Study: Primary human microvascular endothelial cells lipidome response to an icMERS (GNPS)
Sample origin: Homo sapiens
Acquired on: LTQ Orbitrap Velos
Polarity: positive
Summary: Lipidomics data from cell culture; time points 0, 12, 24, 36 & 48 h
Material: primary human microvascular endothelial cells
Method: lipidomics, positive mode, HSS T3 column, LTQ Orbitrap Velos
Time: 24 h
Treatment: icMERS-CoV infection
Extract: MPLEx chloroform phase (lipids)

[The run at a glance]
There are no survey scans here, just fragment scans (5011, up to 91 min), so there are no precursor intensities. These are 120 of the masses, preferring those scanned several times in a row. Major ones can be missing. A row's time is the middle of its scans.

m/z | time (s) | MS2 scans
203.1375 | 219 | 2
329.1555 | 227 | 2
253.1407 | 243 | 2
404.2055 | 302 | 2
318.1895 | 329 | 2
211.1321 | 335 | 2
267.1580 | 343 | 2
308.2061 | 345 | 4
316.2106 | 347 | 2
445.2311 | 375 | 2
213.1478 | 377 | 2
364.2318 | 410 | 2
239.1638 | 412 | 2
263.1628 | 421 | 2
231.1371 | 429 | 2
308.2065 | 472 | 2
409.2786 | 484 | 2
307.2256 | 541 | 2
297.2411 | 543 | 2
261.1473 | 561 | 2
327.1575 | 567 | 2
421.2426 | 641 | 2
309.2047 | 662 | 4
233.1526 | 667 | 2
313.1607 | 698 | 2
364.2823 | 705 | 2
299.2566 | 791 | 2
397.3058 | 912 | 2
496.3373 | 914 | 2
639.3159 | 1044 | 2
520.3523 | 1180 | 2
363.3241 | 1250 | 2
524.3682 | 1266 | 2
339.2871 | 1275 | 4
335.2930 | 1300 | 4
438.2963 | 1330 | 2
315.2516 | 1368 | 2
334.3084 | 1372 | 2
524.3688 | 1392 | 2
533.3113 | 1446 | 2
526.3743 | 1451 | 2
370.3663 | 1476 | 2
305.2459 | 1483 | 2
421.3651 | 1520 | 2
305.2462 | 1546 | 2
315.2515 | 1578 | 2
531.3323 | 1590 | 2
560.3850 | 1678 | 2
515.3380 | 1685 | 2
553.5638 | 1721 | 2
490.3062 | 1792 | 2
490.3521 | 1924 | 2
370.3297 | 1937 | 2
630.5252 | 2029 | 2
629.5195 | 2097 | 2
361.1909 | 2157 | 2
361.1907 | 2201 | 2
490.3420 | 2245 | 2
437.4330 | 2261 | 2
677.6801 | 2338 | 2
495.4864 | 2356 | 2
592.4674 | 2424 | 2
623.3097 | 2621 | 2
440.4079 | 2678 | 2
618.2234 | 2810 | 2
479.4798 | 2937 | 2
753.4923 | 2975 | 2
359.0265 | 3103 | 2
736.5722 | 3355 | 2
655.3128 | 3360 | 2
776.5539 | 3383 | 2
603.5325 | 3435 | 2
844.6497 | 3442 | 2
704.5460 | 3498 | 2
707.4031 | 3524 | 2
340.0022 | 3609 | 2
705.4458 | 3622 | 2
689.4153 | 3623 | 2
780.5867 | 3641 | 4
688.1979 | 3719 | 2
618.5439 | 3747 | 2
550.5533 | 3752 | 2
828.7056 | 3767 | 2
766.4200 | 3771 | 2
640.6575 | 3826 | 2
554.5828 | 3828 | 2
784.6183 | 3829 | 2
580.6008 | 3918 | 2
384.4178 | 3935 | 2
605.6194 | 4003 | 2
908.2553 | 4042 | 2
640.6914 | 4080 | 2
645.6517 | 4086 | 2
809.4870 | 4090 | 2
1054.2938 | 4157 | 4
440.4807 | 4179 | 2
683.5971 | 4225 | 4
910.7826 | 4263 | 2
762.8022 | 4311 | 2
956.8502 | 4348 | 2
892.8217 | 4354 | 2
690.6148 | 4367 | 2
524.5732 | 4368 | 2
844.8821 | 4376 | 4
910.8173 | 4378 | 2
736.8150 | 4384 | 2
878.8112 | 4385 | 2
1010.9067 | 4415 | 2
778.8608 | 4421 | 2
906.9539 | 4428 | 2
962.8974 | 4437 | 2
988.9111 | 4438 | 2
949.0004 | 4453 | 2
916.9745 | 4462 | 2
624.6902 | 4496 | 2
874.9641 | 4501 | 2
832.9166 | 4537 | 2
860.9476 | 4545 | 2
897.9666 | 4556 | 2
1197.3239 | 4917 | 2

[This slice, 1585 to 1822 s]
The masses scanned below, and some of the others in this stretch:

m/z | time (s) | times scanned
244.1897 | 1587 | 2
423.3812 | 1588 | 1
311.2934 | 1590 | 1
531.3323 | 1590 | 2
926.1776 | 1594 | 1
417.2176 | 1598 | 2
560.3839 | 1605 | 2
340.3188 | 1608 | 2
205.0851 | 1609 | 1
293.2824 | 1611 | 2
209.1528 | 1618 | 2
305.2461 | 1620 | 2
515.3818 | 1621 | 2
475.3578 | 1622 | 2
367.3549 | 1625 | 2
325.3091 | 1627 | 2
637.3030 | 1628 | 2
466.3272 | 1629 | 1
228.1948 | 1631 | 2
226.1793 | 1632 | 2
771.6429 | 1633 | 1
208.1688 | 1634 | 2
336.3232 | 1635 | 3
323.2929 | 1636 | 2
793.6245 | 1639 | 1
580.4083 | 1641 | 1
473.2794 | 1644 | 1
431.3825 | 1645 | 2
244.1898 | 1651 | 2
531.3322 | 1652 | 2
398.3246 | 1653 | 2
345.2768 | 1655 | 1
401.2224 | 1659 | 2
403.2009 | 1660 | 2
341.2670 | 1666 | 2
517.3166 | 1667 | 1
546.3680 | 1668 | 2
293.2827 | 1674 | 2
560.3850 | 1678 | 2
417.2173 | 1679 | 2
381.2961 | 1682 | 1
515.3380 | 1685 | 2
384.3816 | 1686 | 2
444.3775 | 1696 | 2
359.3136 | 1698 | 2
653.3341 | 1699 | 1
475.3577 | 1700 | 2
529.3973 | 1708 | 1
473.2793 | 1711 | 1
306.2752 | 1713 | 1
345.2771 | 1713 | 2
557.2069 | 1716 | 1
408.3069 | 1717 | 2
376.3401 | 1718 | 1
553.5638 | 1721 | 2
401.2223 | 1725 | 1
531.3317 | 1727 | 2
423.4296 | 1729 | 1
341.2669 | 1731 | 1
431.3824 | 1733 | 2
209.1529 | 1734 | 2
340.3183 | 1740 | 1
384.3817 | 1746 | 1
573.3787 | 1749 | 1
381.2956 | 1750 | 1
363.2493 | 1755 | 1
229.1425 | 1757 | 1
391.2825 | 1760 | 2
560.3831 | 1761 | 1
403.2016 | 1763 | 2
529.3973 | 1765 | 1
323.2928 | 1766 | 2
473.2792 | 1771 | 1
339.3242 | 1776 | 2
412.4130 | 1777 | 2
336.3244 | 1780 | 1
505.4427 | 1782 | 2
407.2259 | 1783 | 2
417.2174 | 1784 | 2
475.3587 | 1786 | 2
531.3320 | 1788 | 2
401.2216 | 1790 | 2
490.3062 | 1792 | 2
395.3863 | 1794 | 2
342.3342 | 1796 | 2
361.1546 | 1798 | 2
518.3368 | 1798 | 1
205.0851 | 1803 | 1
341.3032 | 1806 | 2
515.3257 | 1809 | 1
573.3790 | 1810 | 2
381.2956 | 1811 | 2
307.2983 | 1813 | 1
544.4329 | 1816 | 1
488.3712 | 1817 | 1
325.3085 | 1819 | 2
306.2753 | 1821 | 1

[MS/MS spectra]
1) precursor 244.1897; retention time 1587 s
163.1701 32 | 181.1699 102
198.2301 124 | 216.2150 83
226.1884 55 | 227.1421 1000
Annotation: Composition C13H26NO3+; not identified further. This scan alone may not settle the call. Some main peaks are unassigned, so the spectrum may be mixed.

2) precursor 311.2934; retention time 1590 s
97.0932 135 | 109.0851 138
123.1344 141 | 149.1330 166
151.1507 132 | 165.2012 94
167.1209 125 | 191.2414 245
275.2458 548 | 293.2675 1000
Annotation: Ion formula probably C20H39O2+. Some main peaks are unassigned, so the spectrum may be mixed.

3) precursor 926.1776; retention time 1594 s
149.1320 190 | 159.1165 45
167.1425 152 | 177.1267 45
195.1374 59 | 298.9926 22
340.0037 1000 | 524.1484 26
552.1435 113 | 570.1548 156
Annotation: By mass alone: 167.1425 C11H19O+, 149.1320 C11H17+. Formula: undetermined. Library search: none.

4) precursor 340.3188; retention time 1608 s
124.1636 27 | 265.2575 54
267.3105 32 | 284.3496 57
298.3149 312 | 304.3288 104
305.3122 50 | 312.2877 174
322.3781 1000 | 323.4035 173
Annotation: Composition C21H42NO2+; not identified further. This scan alone may not settle the call.

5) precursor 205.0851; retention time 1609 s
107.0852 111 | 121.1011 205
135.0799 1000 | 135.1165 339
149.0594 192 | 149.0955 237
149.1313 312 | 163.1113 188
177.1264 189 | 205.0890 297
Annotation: Ion formula probably C12H13O3+.
Peaks: 149.0955 C10H13O+ | 149.0594 C9H9O2+ | 135.0799 C9H11O+ | 121.1011 C9H13+ | 107.0852 C8H11+

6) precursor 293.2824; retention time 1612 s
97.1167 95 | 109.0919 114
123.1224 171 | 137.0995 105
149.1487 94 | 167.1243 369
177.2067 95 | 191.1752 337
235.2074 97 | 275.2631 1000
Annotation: Composition C20H37O+; not identified further. This scan alone may not settle the call. Some main peaks are unassigned, so the spectrum may be mixed.

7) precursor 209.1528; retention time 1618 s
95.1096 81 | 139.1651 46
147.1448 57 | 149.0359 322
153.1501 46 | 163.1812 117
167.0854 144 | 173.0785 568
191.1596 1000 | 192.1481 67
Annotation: Ion formula probably C13H21O2+. Some main peaks are unassigned, so the spectrum may be mixed.

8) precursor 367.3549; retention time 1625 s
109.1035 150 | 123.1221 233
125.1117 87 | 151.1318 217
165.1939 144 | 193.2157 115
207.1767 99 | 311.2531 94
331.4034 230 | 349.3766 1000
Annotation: Composition C24H47O2+; not identified further. This scan alone may not settle the call. Some main peaks are unassigned, so the spectrum may be mixed.

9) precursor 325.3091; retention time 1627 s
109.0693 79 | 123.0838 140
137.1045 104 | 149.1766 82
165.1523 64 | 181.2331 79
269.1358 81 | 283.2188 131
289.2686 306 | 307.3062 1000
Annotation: Composition C21H41O2+; not identified further. This scan alone may not settle the call. Some main peaks are unassigned, so the spectrum may be mixed.

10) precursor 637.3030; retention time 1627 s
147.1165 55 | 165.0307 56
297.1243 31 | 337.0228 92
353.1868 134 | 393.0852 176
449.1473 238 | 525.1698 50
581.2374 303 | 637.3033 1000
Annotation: Ion formula probably C33H51O8P2+.
Peaks: 637.3033 C33H51O8P2+ (precursor) | 449.1473 C19H31O8P2+ | 393.0852 C15H23O8P2+ | 353.1868 C19H30O4P+ | 337.0228 C11H15O8P2+ | 297.1243 C15H22O4P+ | 165.0307 C5H10O4P+ | 147.1165 C11H15+
Structure candidates for C33H50O8P2 [M+H]+, most likely first: CC(C)(C)c1ccc(OP2(=O)OCC3(CO2)COP(=O)(Oc2ccc(C(C)(C)C)cc2C(C)(C)C)OC3)c(C(C)(C)C)c1, p=41% | none of these, p=59%

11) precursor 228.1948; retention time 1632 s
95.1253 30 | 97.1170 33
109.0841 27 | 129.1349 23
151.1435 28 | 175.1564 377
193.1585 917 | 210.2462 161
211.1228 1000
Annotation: Composition C13H26NO2+; not identified further.
Peaks: 193.1585 C13H21O+

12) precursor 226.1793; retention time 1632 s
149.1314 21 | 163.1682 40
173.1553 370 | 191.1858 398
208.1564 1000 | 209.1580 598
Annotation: Composition C13H24NO2+; not identified further. This scan alone may not settle the call. Some main peaks are unassigned, so the spectrum may be mixed.

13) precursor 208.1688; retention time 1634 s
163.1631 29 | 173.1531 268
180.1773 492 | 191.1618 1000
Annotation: Composition C13H22NO+; not identified further. This scan alone may not settle the call. Some main peaks are unassigned, so the spectrum may be mixed.

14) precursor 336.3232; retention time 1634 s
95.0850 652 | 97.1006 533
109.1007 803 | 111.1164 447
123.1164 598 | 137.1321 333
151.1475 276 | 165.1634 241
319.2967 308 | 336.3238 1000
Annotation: Ion formula probably C22H42NO+. This scan alone may not settle the call.
Peaks: 336.3238 C22H42NO+ (precursor) | 165.1634 C12H21+ | 151.1475 C11H19+ | 137.1321 C10H17+ | 123.1164 C9H15+ | 111.1164 C8H15+ | 109.1007 C8H13+ | 97.1006 C7H13+ | 95.0850 C7H11+

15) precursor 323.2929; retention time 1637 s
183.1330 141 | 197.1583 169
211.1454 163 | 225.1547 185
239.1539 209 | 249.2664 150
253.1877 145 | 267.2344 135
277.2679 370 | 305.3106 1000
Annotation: Composition C21H39O2+; not identified further. This scan alone may not settle the call. Some main peaks are unassigned, so the spectrum may be mixed.

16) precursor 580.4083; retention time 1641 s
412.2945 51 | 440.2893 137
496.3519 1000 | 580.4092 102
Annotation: Ion formula probably C35H54N3O4+.
Peaks: 580.4092 C35H54N3O4+ (precursor) | 496.3519 C30H46N3O3+ | 440.2893 C26H38N3O3+ | 412.2945 C25H38N3O2+

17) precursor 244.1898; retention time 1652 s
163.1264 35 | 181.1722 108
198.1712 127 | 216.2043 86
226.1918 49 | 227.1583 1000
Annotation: Composition C13H26NO3+; not identified further. This scan alone may not settle the call. Some main peaks are unassigned, so the spectrum may be mixed.

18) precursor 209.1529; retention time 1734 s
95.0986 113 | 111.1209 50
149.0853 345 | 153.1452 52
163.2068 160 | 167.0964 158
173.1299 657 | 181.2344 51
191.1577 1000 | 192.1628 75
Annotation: Composition C13H21O2+; not identified further. This scan alone may not settle the call. Some main peaks are unassigned, so the spectrum may be mixed.

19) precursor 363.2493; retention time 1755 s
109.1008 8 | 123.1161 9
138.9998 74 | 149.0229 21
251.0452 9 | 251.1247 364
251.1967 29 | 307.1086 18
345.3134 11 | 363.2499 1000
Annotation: Tentatively Bis(2-ethylhexyl), CCCCC(CC)COC(=O)C=CC(=O)OCC(CC)CCCC (C20H36O4, [M+Na]+). Class: Fatty Acyls.
Peaks: 363.2499 C20H36NaO4+ (precursor) | 251.1967 C14H28NaO2+ | 251.1247 C12H20NaO4+ | 138.9998 C4H4NaO4+
Structure candidates for C20H36O4 [M+Na]+, most likely first: Bis(2-ethylhexyl), CCCCC(CC)COC(=O)C=CC(=O)OCC(CC)CCCC, p=50% | 2-Butenedioic acid (2Z)-, dioctyl ester, CCCCCCCCOC(=O)C=CC(=O)OCCCCCCCC, p=7% | bis(6-methylheptyl) (Z)-but-2-enedioate, CC(C)CCCCCOC(=O)C=CC(=O)OCCCCCC(C)C, p=3% | none of these, p=40%

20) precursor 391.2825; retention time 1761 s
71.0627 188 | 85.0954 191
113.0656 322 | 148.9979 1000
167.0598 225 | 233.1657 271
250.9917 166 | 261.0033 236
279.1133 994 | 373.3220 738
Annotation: Ion formula probably C24H39O4+. Some main peaks are unassigned, so the spectrum may be mixed.

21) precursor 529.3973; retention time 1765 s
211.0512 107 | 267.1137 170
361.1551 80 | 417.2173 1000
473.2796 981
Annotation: Ion formula probably C32H53N2O4+. This ion alone may not settle the call. Some main peaks are unassigned, so the spectrum may be mixed.

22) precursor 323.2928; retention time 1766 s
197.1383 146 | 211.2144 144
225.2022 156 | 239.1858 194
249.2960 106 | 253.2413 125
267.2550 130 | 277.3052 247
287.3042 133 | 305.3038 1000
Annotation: Composition C21H39O2+; not identified further. This scan alone may not settle the call. Some main peaks are unassigned, so the spectrum may be mixed.

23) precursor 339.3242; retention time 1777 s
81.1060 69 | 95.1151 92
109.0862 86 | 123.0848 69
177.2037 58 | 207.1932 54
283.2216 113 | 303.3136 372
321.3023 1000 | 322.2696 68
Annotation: Composition C22H43O2+; not identified further. This scan alone may not settle the call.

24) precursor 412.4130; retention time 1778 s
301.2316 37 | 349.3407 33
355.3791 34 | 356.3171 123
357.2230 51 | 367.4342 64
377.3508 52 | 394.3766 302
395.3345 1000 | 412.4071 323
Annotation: Ion formula probably C26H54NO2+. This scan alone may not settle the call. Some main peaks are unassigned, so the spectrum may be mixed.

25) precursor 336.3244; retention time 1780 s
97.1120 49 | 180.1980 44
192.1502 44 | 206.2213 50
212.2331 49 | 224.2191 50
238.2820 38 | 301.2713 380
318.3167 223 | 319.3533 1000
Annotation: Composition C22H42NO+; not identified further. This scan alone may not settle the call.

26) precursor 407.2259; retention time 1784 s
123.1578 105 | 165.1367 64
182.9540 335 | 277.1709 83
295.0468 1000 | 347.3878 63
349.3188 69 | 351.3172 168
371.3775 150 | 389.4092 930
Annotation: Ion formula probably C20H39O4S2+. This scan alone may not settle the call. Some main peaks are unassigned, so the spectrum may be mixed.

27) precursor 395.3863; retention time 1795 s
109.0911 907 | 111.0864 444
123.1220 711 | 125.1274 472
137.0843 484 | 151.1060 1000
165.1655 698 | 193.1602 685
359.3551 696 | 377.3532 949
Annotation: Composition C26H51O2+; not identified further. This scan alone may not settle the call. Some main peaks are unassigned, so the spectrum may be mixed.

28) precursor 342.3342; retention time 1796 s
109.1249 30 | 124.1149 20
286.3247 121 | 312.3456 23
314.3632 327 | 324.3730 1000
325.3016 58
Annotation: Ion formula probably C21H44NO2+. This scan alone may not settle the call. Some main peaks are unassigned, so the spectrum may be mixed.

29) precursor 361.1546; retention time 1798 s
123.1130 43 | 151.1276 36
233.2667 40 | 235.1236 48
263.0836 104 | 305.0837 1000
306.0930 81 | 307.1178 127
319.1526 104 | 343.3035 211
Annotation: Ion formula probably C19H22FN2O4+. This scan alone may not settle the call.

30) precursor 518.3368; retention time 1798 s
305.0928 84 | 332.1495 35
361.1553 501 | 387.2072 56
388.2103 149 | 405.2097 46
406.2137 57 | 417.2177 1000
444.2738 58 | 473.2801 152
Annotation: Precursor loses C2H7N to 473.2801. Tentative formulas, best first: C30H49NO4P+ 0.26. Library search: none.

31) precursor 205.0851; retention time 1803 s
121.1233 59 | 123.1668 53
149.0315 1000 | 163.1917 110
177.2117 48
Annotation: Ion formula probably C12H13O3+. Some main peaks are unassigned, so the spectrum may be mixed.

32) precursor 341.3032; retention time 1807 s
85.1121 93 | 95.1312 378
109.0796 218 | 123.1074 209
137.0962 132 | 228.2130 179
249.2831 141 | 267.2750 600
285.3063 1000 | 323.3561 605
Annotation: Composition C21H41O3+; not identified further. This scan alone may not settle the call.

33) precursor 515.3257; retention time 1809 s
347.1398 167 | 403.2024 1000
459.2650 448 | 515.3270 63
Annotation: Ion C31H48O4P+, likely [M+H]+ of C31H47O4P; structure open.
Peaks: 515.3270 C31H48O4P+ (precursor) | 459.2650 C27H40O4P+ | 403.2024 C23H32O4P+ | 347.1398 C19H24O4P+

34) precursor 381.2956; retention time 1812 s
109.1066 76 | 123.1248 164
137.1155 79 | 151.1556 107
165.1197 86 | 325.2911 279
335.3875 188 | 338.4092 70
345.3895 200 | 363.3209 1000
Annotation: Ion formula probably C21H42NaO4+. This scan alone may not settle the call.

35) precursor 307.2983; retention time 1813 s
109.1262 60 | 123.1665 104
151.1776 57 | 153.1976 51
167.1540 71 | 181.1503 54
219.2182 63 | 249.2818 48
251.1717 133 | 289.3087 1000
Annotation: Ion formula probably C21H39O+. This ion alone may not settle the call. Some main peaks are unassigned, so the spectrum may be mixed.

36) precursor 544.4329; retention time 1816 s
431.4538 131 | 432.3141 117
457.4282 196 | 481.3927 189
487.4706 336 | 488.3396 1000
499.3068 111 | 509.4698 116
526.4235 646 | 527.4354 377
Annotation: Ion formula probably C34H58NO4+.

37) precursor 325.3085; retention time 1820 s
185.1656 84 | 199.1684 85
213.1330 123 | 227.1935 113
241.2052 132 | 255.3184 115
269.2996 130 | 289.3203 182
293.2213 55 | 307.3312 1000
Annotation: Composition C21H41O2+; not identified further. This scan alone may not settle the call. Some main peaks are unassigned, so the spectrum may be mixed.

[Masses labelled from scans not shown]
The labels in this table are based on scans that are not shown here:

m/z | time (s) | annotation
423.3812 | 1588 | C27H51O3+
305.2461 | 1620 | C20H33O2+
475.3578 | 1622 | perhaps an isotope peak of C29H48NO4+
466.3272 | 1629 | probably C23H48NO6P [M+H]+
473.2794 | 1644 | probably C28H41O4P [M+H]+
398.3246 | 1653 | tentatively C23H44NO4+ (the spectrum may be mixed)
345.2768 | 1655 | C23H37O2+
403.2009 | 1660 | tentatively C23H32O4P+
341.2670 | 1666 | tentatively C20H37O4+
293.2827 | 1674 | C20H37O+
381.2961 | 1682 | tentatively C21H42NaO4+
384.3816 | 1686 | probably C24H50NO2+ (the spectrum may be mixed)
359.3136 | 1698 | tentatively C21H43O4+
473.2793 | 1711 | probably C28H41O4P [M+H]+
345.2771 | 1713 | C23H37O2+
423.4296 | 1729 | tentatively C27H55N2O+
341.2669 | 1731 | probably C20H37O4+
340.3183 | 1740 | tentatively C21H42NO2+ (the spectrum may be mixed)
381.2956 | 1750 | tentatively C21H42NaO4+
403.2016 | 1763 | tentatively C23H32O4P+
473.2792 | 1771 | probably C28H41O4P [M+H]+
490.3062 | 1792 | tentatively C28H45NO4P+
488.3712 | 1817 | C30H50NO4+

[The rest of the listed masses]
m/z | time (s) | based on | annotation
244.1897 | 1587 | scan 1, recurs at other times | probably C13H26NO3+ (the spectrum may be mixed) (perhaps background, or a peak's tail)
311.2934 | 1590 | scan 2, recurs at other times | tentatively C20H39O2+ (the spectrum may be mixed) (perhaps background, or a peak's tail)
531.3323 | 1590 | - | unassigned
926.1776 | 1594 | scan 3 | unassigned
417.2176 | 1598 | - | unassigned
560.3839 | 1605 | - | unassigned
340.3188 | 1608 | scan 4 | probably C21H42NO2+
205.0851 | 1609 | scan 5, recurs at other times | tentatively C12H13O3+ (perhaps background, or a peak's tail)
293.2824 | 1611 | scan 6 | probably C20H37O+ (the spectrum may be mixed)
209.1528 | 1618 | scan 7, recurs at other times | tentatively C13H21O2+ (the spectrum may be mixed) (perhaps background, or a peak's tail)
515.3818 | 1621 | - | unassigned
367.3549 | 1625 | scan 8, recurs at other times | probably C24H47O2+ (the spectrum may be mixed) (perhaps background, or a peak's tail)
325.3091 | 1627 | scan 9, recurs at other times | probably C21H41O2+ (the spectrum may be mixed) (perhaps background, or a peak's tail)
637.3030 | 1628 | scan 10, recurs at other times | tentatively C33H51O8P2+ (perhaps background, or a peak's tail)
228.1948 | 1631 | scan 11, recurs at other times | C13H26NO2+ (perhaps background, or a peak's tail)
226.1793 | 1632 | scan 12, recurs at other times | probably C13H24NO2+ (the spectrum may be mixed) (perhaps background, or a peak's tail)
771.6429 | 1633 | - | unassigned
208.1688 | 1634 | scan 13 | probably C13H22NO+ (the spectrum may be mixed)
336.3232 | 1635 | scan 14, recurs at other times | tentatively C22H42NO+ (perhaps background, or a peak's tail)
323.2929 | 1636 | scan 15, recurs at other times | probably C21H39O2+ (the spectrum may be mixed) (perhaps background, or a peak's tail)
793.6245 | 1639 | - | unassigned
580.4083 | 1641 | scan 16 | tentatively C35H54N3O4+
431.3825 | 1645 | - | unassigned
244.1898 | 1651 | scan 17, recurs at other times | probably C13H26NO3+ (the spectrum may be mixed) (perhaps background, or a peak's tail)
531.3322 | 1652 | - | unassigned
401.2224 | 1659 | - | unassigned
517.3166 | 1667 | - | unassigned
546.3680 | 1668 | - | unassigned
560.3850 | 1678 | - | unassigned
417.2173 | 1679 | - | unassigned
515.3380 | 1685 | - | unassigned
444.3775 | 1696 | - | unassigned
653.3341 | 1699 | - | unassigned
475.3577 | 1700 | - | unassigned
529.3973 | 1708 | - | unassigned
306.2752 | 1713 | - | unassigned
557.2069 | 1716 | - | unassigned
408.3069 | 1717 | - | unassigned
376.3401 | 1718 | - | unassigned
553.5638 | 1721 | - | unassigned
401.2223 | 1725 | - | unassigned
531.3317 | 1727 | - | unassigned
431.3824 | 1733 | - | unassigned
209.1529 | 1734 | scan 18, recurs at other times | probably C13H21O2+ (the spectrum may be mixed) (perhaps background, or a peak's tail)
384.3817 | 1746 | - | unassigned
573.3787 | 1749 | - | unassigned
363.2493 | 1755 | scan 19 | tentatively Bis(2-ethylhexyl), C20H36O4 [M+Na]+, usually a lab contaminant
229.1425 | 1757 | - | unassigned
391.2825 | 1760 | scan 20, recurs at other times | tentatively C24H39O4+ (the spectrum may be mixed) (perhaps background, or a peak's tail)
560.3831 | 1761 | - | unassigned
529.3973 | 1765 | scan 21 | tentatively C32H53N2O4+ (the spectrum may be mixed)
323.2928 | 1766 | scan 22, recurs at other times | probably C21H39O2+ (the spectrum may be mixed) (perhaps background, or a peak's tail)
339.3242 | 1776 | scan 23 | probably C22H43O2+
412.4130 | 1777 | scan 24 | tentatively C26H54NO2+ (the spectrum may be mixed)
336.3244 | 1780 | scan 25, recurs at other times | probably C22H42NO+ (perhaps background, or a peak's tail)
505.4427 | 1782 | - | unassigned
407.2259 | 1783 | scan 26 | tentatively C20H39O4S2+ (the spectrum may be mixed)
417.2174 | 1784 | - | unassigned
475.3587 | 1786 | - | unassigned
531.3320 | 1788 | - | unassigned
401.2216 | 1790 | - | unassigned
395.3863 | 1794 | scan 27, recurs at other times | probably C26H51O2+ (the spectrum may be mixed) (perhaps background, or a peak's tail)
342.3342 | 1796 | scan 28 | tentatively C21H44NO2+ (the spectrum may be mixed)
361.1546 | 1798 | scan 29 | tentatively C19H22FN2O4+
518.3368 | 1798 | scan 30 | unassigned
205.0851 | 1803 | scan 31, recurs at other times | tentatively C12H13O3+ (the spectrum may be mixed) (perhaps background, or a peak's tail)
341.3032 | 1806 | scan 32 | probably C21H41O3+
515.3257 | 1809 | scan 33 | probably C31H47O4P [M+H]+
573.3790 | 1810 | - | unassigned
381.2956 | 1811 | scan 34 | tentatively C21H42NaO4+
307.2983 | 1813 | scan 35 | tentatively C21H39O+ (the spectrum may be mixed)
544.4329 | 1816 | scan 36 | tentatively C34H58NO4+
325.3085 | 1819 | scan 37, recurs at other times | probably C21H41O2+ (the spectrum may be mixed) (perhaps background, or a peak's tail)
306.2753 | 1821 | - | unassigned